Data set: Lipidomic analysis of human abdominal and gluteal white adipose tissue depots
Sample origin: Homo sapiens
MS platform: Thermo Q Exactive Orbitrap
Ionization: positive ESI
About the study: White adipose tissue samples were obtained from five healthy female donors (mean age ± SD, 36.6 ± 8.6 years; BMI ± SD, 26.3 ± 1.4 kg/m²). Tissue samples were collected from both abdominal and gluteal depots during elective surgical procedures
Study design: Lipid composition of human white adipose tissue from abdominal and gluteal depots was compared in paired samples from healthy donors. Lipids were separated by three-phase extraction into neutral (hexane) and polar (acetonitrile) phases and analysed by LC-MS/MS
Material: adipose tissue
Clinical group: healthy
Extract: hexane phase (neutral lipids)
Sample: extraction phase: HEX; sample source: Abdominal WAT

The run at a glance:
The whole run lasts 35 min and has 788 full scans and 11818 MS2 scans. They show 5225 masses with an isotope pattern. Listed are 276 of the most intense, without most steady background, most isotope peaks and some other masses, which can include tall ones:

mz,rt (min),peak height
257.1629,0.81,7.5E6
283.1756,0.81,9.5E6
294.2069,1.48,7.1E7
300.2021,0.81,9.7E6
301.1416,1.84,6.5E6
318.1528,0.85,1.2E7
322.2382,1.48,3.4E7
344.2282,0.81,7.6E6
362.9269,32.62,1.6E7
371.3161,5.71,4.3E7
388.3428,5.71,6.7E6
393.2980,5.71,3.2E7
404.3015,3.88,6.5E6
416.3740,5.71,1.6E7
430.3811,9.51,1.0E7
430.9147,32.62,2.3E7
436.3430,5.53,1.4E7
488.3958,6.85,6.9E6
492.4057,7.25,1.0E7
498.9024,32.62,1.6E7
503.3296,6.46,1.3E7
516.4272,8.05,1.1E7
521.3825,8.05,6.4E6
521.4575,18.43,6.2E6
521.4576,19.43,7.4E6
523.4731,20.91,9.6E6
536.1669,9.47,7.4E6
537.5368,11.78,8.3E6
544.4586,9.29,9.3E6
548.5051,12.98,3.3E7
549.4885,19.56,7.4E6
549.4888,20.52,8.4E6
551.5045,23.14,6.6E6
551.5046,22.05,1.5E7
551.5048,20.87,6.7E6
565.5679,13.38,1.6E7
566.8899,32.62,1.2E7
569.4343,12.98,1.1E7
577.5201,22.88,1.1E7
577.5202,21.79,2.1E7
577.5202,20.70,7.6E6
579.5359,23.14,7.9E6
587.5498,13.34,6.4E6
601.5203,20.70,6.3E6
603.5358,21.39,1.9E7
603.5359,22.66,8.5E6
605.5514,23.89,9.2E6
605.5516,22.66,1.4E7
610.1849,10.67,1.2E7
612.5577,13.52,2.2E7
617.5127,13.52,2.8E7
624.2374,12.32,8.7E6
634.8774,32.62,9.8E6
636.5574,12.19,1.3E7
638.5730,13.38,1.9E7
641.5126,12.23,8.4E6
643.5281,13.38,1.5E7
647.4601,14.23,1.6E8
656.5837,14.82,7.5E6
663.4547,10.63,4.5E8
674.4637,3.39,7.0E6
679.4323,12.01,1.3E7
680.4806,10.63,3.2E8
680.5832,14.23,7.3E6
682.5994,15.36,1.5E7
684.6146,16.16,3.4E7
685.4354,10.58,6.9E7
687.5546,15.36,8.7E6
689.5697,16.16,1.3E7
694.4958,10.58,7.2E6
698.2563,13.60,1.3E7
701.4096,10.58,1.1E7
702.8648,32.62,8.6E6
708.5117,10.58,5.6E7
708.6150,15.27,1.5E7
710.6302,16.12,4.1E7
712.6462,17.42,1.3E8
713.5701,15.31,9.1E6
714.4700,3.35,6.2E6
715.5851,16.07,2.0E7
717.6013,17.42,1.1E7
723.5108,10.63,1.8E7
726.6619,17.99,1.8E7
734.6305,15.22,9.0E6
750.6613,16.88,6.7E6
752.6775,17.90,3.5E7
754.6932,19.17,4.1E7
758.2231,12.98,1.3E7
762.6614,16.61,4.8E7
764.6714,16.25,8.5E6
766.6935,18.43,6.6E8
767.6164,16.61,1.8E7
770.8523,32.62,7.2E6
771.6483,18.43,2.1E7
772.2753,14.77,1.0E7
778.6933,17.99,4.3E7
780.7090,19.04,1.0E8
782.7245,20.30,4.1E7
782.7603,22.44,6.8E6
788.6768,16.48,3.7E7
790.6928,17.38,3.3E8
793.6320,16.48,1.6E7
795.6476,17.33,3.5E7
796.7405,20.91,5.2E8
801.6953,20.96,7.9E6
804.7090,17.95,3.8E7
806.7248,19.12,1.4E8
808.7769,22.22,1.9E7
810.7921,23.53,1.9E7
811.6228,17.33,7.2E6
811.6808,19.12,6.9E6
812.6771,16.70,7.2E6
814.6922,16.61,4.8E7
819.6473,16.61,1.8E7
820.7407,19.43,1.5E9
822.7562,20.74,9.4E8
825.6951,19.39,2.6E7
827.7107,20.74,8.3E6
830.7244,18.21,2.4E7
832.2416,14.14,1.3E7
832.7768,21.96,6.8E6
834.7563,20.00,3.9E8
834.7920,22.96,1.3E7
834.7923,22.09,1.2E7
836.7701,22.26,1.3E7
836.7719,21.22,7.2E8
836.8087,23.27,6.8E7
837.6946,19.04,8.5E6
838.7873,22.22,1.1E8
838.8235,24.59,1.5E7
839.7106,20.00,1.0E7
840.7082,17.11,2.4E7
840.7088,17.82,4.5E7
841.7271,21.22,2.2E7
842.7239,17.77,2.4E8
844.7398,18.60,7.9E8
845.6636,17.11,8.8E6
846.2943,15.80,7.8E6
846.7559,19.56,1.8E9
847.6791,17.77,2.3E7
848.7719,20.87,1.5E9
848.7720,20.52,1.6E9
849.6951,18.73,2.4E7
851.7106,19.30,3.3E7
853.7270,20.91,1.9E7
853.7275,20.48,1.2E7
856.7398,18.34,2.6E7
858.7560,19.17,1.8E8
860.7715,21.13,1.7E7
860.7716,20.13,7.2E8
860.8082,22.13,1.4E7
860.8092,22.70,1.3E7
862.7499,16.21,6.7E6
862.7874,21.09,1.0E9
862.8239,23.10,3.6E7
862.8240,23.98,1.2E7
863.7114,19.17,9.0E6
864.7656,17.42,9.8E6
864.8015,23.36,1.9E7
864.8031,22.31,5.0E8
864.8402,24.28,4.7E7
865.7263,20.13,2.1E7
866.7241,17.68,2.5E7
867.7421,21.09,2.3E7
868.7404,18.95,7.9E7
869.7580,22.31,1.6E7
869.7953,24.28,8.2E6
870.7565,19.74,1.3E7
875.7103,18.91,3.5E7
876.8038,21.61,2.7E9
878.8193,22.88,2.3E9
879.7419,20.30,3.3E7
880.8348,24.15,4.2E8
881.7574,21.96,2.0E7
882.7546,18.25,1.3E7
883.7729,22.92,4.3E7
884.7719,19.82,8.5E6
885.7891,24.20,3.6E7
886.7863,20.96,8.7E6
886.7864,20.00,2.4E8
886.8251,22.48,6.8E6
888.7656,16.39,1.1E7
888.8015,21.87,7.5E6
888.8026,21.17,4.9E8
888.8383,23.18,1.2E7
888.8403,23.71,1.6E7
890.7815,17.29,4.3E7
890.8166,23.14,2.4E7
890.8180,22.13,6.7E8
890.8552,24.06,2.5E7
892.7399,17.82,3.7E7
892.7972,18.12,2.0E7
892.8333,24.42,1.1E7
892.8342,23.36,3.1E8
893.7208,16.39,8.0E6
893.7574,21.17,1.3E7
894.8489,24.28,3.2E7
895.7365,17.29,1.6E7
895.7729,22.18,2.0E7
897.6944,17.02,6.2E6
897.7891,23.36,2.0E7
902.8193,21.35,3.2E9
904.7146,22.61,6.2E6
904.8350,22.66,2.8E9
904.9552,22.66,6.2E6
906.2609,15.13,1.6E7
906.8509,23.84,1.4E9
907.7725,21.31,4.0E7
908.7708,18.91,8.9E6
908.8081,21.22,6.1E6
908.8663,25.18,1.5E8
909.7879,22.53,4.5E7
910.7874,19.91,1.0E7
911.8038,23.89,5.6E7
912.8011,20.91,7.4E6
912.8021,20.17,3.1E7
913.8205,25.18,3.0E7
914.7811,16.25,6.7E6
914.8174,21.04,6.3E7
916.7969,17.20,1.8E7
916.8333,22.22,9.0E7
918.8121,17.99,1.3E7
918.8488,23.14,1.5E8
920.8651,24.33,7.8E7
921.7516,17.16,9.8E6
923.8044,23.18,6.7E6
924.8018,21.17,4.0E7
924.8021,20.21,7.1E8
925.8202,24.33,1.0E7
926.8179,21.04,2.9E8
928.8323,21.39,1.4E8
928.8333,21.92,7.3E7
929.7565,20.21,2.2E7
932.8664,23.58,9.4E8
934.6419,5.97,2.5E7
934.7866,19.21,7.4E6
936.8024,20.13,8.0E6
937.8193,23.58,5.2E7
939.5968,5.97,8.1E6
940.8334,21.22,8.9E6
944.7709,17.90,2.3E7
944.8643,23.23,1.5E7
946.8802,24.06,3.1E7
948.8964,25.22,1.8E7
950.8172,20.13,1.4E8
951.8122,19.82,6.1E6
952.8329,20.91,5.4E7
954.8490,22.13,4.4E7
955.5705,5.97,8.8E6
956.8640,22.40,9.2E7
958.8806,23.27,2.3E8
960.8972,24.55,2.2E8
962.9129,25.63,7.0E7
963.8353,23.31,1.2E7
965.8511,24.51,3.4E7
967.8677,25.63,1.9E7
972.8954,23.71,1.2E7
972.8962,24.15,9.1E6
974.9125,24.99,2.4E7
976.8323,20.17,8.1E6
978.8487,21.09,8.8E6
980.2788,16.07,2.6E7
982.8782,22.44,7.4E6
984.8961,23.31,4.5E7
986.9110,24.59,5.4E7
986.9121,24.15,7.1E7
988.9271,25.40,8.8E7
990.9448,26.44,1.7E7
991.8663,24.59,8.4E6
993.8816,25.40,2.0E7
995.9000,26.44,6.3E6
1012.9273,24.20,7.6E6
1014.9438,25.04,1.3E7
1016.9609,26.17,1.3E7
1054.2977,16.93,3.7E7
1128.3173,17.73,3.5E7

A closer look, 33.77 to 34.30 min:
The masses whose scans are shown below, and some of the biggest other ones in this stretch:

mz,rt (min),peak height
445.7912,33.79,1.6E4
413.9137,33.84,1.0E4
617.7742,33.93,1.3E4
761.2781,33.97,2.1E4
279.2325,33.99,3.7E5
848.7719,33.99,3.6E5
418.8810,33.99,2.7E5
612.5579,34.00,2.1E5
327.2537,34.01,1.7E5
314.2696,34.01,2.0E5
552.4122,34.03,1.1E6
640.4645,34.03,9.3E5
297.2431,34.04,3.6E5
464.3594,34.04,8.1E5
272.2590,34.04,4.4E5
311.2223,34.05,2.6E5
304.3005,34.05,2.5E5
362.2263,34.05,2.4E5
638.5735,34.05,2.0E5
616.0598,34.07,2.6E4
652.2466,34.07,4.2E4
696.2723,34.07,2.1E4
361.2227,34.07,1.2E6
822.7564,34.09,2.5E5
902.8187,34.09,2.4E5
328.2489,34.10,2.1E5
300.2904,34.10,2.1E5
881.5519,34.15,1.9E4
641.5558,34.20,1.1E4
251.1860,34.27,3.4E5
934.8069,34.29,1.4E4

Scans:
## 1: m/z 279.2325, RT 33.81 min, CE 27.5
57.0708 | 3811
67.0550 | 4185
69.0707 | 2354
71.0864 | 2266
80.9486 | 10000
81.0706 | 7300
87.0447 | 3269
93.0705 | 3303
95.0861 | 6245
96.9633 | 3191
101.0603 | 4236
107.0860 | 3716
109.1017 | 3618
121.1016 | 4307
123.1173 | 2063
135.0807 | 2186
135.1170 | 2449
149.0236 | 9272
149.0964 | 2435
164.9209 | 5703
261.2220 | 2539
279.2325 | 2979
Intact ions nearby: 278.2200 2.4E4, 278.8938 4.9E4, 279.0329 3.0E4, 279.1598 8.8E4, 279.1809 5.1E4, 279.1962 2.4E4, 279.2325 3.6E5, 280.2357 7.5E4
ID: Ion formula C18H31O2+; adduct and structure open. (p = 1.00).
Assigned peaks:
57.0708: C4H9+
67.0550: C5H7+
69.0707: C5H9+
71.0864: C5H11+
81.0706: C6H9+
87.0447: C4H7O2+
93.0705: C7H9+
95.0861: C7H11+
101.0603: C5H9O2+
107.0860: C8H11+
109.1017: C8H13+
135.0807: C9H11O+
149.0964: C10H13O+
261.2220: C18H29O+ loss of H2O
279.2325: precursor

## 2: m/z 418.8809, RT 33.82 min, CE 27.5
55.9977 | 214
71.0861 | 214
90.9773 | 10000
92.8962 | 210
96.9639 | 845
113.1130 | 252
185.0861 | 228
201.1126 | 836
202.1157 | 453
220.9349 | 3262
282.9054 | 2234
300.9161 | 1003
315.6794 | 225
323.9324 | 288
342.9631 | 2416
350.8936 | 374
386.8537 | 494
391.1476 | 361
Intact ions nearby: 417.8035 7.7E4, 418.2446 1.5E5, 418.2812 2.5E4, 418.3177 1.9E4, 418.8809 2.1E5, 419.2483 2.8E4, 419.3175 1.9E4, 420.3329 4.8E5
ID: Likely inorganic or metal-containing ion. (p = 0.80)

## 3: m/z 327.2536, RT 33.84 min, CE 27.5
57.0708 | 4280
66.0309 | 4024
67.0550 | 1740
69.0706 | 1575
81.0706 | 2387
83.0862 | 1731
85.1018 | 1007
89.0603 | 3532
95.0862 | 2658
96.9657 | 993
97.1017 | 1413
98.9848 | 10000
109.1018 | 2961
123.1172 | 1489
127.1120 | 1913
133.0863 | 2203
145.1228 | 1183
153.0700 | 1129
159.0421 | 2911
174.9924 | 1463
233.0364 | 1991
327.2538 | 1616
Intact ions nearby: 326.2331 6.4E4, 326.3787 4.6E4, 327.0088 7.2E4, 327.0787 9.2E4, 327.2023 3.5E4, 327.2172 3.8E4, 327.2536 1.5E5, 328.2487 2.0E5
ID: Best ion formula, uncertain: C19H35O4+. Possibly formed in the source. (p = 0.89) The spectrum may be mixed.
Assigned peaks:
57.0708: C4H9+
67.0550: C5H7+
69.0706: C5H9+
81.0706: C6H9+
83.0862: C6H11+
85.1018: C6H13+
95.0862: C7H11+
97.1017: C7H13+
109.1018: C8H13+
127.1120: C8H15O+
145.1228: C8H17O2+
327.2538: precursor

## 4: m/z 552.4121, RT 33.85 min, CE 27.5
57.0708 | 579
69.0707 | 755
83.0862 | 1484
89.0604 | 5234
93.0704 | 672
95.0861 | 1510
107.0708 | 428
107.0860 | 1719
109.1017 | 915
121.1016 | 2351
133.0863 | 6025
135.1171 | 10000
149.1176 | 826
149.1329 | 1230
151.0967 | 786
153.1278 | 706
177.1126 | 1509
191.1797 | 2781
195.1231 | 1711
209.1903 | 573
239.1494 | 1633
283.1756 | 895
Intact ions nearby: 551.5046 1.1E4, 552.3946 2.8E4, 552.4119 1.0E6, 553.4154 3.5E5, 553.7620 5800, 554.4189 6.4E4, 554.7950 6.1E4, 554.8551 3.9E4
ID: Best ion formula, uncertain: C28H58NO9+. (p = 0.64).
Assigned peaks:
57.0708: C4H9+
69.0707: C5H9+
83.0862: C6H11+
89.0604: C4H9O2+
93.0704: C7H9+
95.0861: C7H11+
107.0708: C4H11O3+
107.0860: C8H11+
109.1017: C8H13+
133.0863: C6H13O3+
151.0967: C6H15O4+
153.1278: C10H17O+
177.1126: C8H17O4+
191.1797: C14H23+
195.1231: C8H19O5+
209.1903: C14H25O+
239.1494: C10H23O6+
283.1756: C12H27O7+

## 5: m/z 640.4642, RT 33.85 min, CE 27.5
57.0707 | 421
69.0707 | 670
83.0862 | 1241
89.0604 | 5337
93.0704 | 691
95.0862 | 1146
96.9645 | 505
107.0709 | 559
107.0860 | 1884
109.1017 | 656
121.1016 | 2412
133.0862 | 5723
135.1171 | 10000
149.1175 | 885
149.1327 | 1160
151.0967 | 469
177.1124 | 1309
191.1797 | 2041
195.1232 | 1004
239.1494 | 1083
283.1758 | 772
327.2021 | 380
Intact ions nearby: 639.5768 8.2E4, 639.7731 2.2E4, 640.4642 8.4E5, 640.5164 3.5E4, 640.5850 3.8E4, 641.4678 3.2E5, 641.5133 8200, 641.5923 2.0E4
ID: Best ion formula, uncertain: C32H66NO11+. The call may need more than this one scan. (p = 0.79).
Assigned peaks:
57.0707: C4H9+
69.0707: C5H9+
83.0862: C6H11+
89.0604: C4H9O2+
93.0704: C7H9+
95.0862: C7H11+
107.0709: C4H11O3+
107.0860: C8H11+
109.1017: C8H13+
133.0862: C6H13O3+
151.0967: C6H15O4+
177.1124: C8H17O4+
191.1797: C14H23+
195.1232: C8H19O5+
239.1494: C10H23O6+
283.1758: C12H27O7+

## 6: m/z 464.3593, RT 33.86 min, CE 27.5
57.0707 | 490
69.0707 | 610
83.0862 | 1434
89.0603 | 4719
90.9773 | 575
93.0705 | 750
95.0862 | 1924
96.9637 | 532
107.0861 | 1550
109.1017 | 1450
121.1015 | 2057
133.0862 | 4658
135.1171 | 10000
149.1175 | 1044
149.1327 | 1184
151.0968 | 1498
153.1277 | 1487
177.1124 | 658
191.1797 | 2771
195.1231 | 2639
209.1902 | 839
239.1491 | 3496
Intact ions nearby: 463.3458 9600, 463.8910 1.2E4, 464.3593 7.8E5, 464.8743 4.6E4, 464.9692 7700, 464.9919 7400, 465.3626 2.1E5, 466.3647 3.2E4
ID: Formula candidates: C24H50NO7+, score 0.87. If right, neutral C24H46O7, [M+NH4]+. Assuming C24H50NO7+: assigned product ions: 209.1902 C14H25O+, 195.1231 C8H19O5+, 191.1797 C14H23+, 153.1277 C10H17O+, 151.0968 C6H15O4+, 109.1017 C8H13+, 107.0861 C8H11+, 95.0862 C7H11+, 93.0705 C7H9+, 83.0862 C6H11+, 69.0707 C5H9+, 57.0707 C4H9+.

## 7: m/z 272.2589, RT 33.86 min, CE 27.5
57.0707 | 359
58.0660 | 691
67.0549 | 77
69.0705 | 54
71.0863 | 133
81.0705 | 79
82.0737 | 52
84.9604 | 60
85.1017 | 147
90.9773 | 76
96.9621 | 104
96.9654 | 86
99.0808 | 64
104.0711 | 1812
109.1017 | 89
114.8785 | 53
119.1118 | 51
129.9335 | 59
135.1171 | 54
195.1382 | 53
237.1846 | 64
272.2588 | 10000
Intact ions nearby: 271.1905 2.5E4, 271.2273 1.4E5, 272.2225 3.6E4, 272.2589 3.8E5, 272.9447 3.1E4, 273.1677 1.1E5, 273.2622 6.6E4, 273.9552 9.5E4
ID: [M+H]+ of C16H33NO2; a weak lead is 2-(Dodecyldimethylammonio)acetate, CCCCCCCCCCCC[N+](C)(C)CC(=O)[O-] or something close to it. (p = 0.67). Likely class: Carboxylic acids and derivatives.
Assigned peaks:
57.0707: C4H9+
58.0660: C3H8N+
67.0549: C5H7+
71.0863: C5H11+
81.0705: C6H9+
85.1017: C6H13+
104.0711: C4H10NO2+
109.1017: C8H13+
272.2588: precursor

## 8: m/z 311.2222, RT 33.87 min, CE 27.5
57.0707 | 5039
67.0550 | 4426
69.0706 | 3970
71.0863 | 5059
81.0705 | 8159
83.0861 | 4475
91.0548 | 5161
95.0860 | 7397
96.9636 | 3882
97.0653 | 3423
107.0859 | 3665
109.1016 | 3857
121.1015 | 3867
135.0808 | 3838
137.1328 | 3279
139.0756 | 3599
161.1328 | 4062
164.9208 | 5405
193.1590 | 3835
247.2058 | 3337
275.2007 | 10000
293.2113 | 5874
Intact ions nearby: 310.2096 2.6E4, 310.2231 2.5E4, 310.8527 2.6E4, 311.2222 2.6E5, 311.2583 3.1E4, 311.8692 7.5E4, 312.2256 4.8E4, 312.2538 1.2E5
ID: Ion formula C18H31O4+; adduct and structure open. (p = 1.00).
Assigned peaks:
57.0707: C4H9+
67.0550: C5H7+
69.0706: C5H9+
71.0863: C5H11+
81.0705: C6H9+
83.0861: C6H11+
91.0548: C7H7+
95.0860: C7H11+
97.0653: C6H9O+
107.0859: C8H11+
109.1016: C8H13+
135.0808: C9H11O+
137.1328: C10H17+
139.0756: C8H11O2+
161.1328: C12H17+
193.1590: C13H21O+

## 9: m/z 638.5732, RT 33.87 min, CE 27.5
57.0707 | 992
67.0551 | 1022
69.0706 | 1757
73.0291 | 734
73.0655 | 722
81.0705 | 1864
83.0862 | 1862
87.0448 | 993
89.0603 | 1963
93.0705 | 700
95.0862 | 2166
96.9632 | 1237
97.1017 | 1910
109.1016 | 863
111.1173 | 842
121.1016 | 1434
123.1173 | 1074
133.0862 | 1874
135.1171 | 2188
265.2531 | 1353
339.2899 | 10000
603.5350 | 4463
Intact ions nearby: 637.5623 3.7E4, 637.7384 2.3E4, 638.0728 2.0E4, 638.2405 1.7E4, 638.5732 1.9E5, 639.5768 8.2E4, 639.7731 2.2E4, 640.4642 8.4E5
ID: Level 3: DG 18:1_18:1 | C39H72O5 | [M+NH4]+.
Assigned peaks:
57.0707: C4H9+
67.0551: C5H7+
69.0706: C5H9+
73.0291: C3H5O2+
73.0655: C4H9O+
81.0705: C6H9+
83.0862: C6H11+
87.0448: C4H7O2+
93.0705: C7H9+
95.0862: C7H11+
97.1017: C7H13+
109.1016: C8H13+
111.1173: C8H15+
265.2531: C18H33O+
339.2899: C21H39O3+

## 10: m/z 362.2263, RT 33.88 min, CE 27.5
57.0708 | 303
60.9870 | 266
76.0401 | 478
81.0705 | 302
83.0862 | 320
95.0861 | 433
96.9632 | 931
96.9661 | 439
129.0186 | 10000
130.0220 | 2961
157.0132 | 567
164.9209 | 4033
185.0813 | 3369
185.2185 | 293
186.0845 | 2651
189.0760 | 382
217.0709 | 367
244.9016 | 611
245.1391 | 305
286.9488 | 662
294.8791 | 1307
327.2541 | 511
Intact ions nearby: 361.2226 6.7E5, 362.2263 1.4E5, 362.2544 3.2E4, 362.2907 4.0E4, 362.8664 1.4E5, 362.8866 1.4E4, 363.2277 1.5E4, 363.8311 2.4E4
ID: Likely Tributyl citrate, CCCCOC(=O)CC(O)(CC(=O)OCCCC)C(=O)OCCCC (C18H32O7, [M+H]+). (p = 0.77) Likely class: Carboxylic acids and derivatives. The selected precursor is its M+1 isotope peak.

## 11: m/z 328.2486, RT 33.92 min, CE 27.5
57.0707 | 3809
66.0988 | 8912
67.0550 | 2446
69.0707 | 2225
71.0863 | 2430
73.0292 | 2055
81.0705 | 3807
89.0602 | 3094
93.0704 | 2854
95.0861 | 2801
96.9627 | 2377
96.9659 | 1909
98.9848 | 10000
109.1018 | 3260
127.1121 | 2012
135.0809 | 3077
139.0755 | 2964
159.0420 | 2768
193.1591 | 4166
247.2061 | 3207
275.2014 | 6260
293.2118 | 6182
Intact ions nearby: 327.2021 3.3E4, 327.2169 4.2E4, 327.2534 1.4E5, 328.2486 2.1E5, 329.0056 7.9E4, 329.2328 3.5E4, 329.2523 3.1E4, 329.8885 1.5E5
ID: C18H34NO4+; most likely C18H30O4 as [M+NH4]+. No structure assigned. (p = 0.96).
Assigned peaks:
57.0707: C4H9+
67.0550: C5H7+
69.0707: C5H9+
71.0863: C5H11+
73.0292: C3H5O2+
81.0705: C6H9+
93.0704: C7H9+
95.0861: C7H11+
109.1018: C8H13+
127.1121: C8H15O+
135.0809: C9H11O+
139.0755: C8H11O2+
193.1591: C13H21O+
247.2061: C17H27O+
275.2014: C18H27O2+ loss of 2 H2O + NH3
293.2118: C18H29O3+ loss of H2O + NH3

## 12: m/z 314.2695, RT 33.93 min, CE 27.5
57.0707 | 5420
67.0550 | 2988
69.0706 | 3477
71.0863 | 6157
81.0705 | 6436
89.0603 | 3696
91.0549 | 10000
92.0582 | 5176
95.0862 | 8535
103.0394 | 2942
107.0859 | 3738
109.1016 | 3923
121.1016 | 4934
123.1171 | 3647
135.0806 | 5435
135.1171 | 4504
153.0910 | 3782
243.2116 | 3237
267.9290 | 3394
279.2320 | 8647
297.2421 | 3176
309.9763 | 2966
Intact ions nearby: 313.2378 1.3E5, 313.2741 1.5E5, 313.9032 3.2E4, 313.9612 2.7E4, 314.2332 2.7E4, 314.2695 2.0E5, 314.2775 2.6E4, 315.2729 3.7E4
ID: Ion formula C18H36NO3+; adduct and structure open. (p = 1.00).
Assigned peaks:
57.0707: C4H9+
67.0550: C5H7+
69.0706: C5H9+
71.0863: C5H11+
81.0705: C6H9+
91.0549: C7H7+
95.0862: C7H11+
103.0394: C4H7O3+
107.0859: C8H11+
109.1016: C8H13+
135.0806: C9H11O+
153.0910: C9H13O2+
243.2116: C18H27+

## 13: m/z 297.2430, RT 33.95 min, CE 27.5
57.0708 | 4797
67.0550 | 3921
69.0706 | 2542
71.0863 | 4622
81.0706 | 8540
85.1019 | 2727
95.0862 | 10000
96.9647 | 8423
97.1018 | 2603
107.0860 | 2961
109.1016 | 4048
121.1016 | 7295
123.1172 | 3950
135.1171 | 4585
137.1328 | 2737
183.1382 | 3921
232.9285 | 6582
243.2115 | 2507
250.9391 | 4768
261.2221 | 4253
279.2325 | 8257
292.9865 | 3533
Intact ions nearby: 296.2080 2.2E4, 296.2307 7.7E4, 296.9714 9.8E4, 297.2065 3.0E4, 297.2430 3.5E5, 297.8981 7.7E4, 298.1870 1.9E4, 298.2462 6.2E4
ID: Ion formula C18H33O3+; adduct and structure open. (p = 1.00).
Assigned peaks:
57.0708: C4H9+
67.0550: C5H7+
69.0706: C5H9+
71.0863: C5H11+
81.0706: C6H9+
85.1019: C6H13+
95.0862: C7H11+
97.1018: C7H13+
107.0860: C8H11+
109.1016: C8H13+
137.1328: C10H17+
183.1382: C11H19O2+
243.2115: C18H27+ loss of 3 H2O
261.2221: C18H29O+ loss of 2 H2O
279.2325: C18H31O2+ loss of H2O

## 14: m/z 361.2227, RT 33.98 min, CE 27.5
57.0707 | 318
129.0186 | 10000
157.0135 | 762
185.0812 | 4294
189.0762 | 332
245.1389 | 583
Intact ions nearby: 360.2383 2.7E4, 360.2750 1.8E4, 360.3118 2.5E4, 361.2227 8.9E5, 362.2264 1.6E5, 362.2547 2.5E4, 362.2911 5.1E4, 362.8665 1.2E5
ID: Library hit: Tributyl citrate; C18H32O7; [M+H]+; C(C)CCOC(=O)CC(O)(CC(=O)OCCCC)C(=O)OCCCC. (Carboxylic acids and derivatives).
Assigned peaks:
57.0707: C4H9+ from *CCCC
129.0186: C5H5O4+
157.0135: C6H5O5+
185.0812: C9H13O4+

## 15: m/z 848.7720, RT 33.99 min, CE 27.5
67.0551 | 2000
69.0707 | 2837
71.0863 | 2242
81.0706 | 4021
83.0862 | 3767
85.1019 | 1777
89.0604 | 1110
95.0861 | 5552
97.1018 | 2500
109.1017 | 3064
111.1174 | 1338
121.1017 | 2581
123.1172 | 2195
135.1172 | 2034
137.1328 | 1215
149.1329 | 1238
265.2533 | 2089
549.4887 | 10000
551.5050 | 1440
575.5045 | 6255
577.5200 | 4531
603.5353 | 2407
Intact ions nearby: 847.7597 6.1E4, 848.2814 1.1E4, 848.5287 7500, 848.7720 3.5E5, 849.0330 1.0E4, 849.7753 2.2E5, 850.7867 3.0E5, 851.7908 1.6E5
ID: Lipid: TG 50:2 (C53H98O6, [M+NH4]+). Sum composition; the individual chains are not resolved.
Assigned peaks:
67.0551: C5H7+
69.0707: C5H9+
71.0863: C5H11+
81.0706: C6H9+
83.0862: C6H11+
85.1019: C6H13+
95.0861: C7H11+
97.1018: C7H13+
109.1017: C8H13+
111.1174: C8H15+
137.1328: C10H17+
265.2533: C18H33O+
549.4887: C35H65O4+
551.5050: C35H67O4+
575.5045: C37H67O4+
577.5200: C37H69O4+

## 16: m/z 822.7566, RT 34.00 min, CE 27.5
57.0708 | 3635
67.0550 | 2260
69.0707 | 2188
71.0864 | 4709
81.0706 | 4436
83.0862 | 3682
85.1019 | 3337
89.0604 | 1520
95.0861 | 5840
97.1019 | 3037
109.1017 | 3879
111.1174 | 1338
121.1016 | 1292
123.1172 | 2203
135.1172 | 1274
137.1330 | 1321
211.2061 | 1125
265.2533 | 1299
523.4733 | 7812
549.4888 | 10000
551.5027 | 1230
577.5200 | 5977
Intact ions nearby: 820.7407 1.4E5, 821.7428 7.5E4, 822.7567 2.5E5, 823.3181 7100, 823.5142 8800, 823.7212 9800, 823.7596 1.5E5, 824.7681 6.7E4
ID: [M+NH4]+ of TG 48:1, C51H96O6 (rule-based lipid annotation). Sum composition; the individual chains are not resolved.
Assigned peaks:
57.0708: C4H9+
67.0550: C5H7+
69.0707: C5H9+
71.0864: C5H11+
81.0706: C6H9+
83.0862: C6H11+
85.1019: C6H13+
95.0861: C7H11+
97.1019: C7H13+
109.1017: C8H13+
111.1174: C8H15+
137.1330: C10H17+
211.2061: C14H27O+
265.2533: C18H33O+
523.4733: C33H63O4+
549.4888: C35H65O4+
577.5200: C37H69O4+

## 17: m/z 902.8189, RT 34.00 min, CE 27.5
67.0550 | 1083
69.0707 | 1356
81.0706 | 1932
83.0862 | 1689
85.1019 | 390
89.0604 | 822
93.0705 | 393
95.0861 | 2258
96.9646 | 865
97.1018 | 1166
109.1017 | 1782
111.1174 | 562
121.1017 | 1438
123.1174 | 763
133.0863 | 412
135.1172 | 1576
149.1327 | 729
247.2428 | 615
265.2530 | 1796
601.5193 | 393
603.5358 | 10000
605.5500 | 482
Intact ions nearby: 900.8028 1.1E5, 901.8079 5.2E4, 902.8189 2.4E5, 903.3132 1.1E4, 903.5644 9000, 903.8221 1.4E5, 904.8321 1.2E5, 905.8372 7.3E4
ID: triacylglycerol; TG 54:3; C57H104O6; [M+NH4]+. Only the total of carbons and double bonds is known.
Assigned peaks:
67.0550: C5H7+
69.0707: C5H9+
81.0706: C6H9+
83.0862: C6H11+
95.0861: C7H11+
97.1018: C7H13+
109.1017: C8H13+
111.1174: C8H15+
247.2428: C18H31+
265.2530: C18H33O+
603.5358: C39H71O4+

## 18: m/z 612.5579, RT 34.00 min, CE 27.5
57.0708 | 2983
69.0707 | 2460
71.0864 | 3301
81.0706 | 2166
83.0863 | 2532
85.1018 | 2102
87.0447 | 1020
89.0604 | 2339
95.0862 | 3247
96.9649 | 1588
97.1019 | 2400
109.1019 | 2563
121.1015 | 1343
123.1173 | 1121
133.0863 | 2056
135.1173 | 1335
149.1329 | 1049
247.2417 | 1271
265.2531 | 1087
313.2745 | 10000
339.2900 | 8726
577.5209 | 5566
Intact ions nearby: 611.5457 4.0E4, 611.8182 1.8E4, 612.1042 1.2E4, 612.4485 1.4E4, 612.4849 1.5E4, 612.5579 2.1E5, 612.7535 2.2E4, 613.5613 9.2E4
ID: The fragments point to diacylglycerol: DG 16:0_18:1, C37H70O5, [M+NH4]+.
Assigned peaks:
57.0708: C4H9+
69.0707: C5H9+
71.0864: C5H11+
81.0706: C6H9+
83.0863: C6H11+
85.1018: C6H13+
87.0447: C4H7O2+
95.0862: C7H11+
97.1019: C7H13+
109.1019: C8H13+
265.2531: C18H33O+
313.2745: C19H37O3+
339.2900: C21H39O3+
577.5209: C37H69O4+ loss of H2O + NH3

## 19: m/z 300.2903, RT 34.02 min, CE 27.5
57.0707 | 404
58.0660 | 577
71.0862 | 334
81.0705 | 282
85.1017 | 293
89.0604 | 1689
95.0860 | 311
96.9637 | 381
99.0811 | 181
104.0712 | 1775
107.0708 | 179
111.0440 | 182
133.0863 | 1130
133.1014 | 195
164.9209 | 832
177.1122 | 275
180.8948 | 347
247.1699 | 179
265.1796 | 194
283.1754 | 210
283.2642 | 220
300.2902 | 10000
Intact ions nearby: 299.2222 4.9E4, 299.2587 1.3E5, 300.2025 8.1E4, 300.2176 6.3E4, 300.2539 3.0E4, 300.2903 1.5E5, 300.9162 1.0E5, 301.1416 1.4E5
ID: Ion formula C18H38NO2+; adduct and structure open. (p = 0.99).
Assigned peaks:
57.0707: C4H9+
58.0660: C3H8N+
71.0862: C5H11+
81.0705: C6H9+
85.1017: C6H13+
95.0860: C7H11+
99.0811: C6H11O+
104.0712: C4H10NO2+
133.1014: C10H13+
283.2642: C18H35O2+ loss of NH3
300.2902: precursor

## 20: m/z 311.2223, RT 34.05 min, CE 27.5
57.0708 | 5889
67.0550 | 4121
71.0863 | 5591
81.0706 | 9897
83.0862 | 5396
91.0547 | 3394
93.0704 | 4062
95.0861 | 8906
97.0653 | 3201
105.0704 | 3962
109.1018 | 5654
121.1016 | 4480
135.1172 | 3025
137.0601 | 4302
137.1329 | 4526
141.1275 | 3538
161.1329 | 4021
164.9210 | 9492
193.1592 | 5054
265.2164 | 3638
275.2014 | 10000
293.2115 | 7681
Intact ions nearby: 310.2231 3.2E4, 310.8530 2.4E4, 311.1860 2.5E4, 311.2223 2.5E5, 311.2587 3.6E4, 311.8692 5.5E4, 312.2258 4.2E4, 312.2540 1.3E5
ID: Ion formula C18H31O4+; adduct and structure open. (p = 1.00).
Assigned peaks:
57.0708: C4H9+
67.0550: C5H7+
71.0863: C5H11+
81.0706: C6H9+
83.0862: C6H11+
91.0547: C7H7+
93.0704: C7H9+
95.0861: C7H11+
97.0653: C6H9O+
105.0704: C8H9+
109.1018: C8H13+
137.0601: C8H9O2+
137.1329: C10H17+
141.1275: C9H17O+
161.1329: C12H17+
193.1592: C13H21O+
275.2014: C18H27O2+ loss of 2 H2O
293.2115: C18H29O3+ loss of H2O

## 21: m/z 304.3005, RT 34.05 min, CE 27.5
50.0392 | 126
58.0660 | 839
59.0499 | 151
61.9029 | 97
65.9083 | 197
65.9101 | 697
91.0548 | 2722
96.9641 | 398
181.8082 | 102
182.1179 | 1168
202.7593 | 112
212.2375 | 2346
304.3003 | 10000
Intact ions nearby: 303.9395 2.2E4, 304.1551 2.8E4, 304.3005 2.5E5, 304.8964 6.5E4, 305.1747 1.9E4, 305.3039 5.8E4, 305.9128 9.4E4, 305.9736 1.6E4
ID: [M]+ of C21H38N: Benzododecinium, CCCCCCCCCCCC[N+](C)(C)Cc1ccccc1, or an isomer much like it. (p = 0.97). Likely class: Benzene and substituted derivatives.
Assigned peaks:
58.0660: C3H8N+
91.0548: C7H7+
212.2375: C14H30N+ loss of C7H8
304.3003: precursor

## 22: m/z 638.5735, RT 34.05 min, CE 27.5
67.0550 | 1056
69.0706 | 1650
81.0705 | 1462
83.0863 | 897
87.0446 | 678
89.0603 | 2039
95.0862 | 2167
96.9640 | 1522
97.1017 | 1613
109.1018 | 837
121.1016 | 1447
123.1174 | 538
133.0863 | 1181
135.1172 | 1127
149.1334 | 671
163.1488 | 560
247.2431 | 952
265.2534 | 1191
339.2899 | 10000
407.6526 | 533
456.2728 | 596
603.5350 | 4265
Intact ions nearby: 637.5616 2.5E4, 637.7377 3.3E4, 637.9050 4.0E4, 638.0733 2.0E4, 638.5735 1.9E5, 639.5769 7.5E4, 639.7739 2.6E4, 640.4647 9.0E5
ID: The fragments point to diacylglycerol: DG 18:1_18:1, C39H72O5, [M+NH4]+.
Assigned peaks:
67.0550: C5H7+
69.0706: C5H9+
81.0705: C6H9+
83.0863: C6H11+
87.0446: C4H7O2+
95.0862: C7H11+
97.1017: C7H13+
109.1018: C8H13+
163.1488: C12H19+
247.2431: C18H31+
265.2534: C18H33O+
339.2899: C21H39O3+

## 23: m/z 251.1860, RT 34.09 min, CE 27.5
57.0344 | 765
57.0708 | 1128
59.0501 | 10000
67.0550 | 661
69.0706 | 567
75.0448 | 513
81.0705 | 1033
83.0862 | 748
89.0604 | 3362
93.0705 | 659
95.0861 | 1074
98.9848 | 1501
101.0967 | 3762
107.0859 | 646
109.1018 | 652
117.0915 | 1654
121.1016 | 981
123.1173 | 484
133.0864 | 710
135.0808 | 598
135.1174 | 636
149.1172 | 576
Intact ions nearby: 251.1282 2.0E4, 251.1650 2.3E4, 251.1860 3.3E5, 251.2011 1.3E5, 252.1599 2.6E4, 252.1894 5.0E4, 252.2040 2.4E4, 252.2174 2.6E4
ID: C12H27O5+; most likely C12H26O5 as [M+H]+. No structure assigned. (p = 0.98).
Assigned peaks:
57.0344: C3H5O+
57.0708: C4H9+
59.0501: C3H7O+
67.0550: C5H7+
69.0706: C5H9+
75.0448: C3H7O2+
81.0705: C6H9+
83.0862: C6H11+
89.0604: C4H9O2+
93.0705: C7H9+
95.0861: C7H11+
101.0967: C6H13O+
107.0859: C8H11+
109.1018: C8H13+
117.0915: C6H13O2+
133.0864: C6H13O3+
135.0808: C9H11O+

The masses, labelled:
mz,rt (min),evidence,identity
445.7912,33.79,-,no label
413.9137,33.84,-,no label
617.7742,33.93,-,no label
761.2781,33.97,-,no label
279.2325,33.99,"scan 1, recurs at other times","C18H31O2+ (perhaps background, or a peak's tail)"
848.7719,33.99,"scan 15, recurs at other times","TG 50:2, C53H98O6 [M+NH4]+ (perhaps background, or a peak's tail)"
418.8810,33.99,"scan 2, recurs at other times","probably an inorganic or metal-containing ion (perhaps background, or a peak's tail)"
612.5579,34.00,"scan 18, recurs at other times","DG 16:0_18:1, C37H70O5 [M+NH4]+ (perhaps background, or a peak's tail)"
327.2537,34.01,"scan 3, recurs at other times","tentatively C19H35O4+ (the spectrum may be mixed) (perhaps background, or a peak's tail)"
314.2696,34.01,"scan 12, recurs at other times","C18H36NO3+ (perhaps background, or a peak's tail)"
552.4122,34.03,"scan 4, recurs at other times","tentatively C28H58NO9+ (perhaps background, or a peak's tail)"
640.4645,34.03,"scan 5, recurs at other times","tentatively C32H66NO11+ (perhaps background, or a peak's tail)"
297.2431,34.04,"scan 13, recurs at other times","C18H33O3+ (perhaps background, or a peak's tail)"
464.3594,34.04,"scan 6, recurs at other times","no label (perhaps background, or a peak's tail)"
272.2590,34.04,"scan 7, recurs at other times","tentatively 2-(Dodecyldimethylammonio)acetate or an isomer, C16H33NO2 [M+H]+, usually a lab contaminant (perhaps background, or a peak's tail)"
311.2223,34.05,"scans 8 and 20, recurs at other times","C18H31O4+ (perhaps background, or a peak's tail)"
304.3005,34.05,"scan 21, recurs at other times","Benzododecinium or an isomer, C21H38N [M]+, usually a lab contaminant (perhaps background, or a peak's tail)"
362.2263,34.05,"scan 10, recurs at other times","perhaps an isotope peak of C18H33O7+ (perhaps background, or a peak's tail)"
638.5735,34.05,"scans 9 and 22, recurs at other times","DG 18:1_18:1, C39H72O5 [M+NH4]+ (perhaps background, or a peak's tail)"
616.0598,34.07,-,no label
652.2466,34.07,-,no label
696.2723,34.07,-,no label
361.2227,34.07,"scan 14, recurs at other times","putatively Tributyl citrate, C18H32O7 [M+H]+, usually a lab contaminant (perhaps background, or a peak's tail)"
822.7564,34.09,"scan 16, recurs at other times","TG 48:1, C51H96O6 [M+NH4]+ (perhaps background, or a peak's tail)"
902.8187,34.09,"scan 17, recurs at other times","TG 54:3, C57H104O6 [M+NH4]+ (perhaps background, or a peak's tail)"
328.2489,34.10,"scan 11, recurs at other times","probably C18H30O4 [M+NH4]+ (perhaps background, or a peak's tail)"
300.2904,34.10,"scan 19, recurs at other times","C18H38NO2+ (perhaps background, or a peak's tail)"
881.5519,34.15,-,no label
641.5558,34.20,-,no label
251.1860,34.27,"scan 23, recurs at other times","probably C12H26O5 [M+H]+ (perhaps background, or a peak's tail)"
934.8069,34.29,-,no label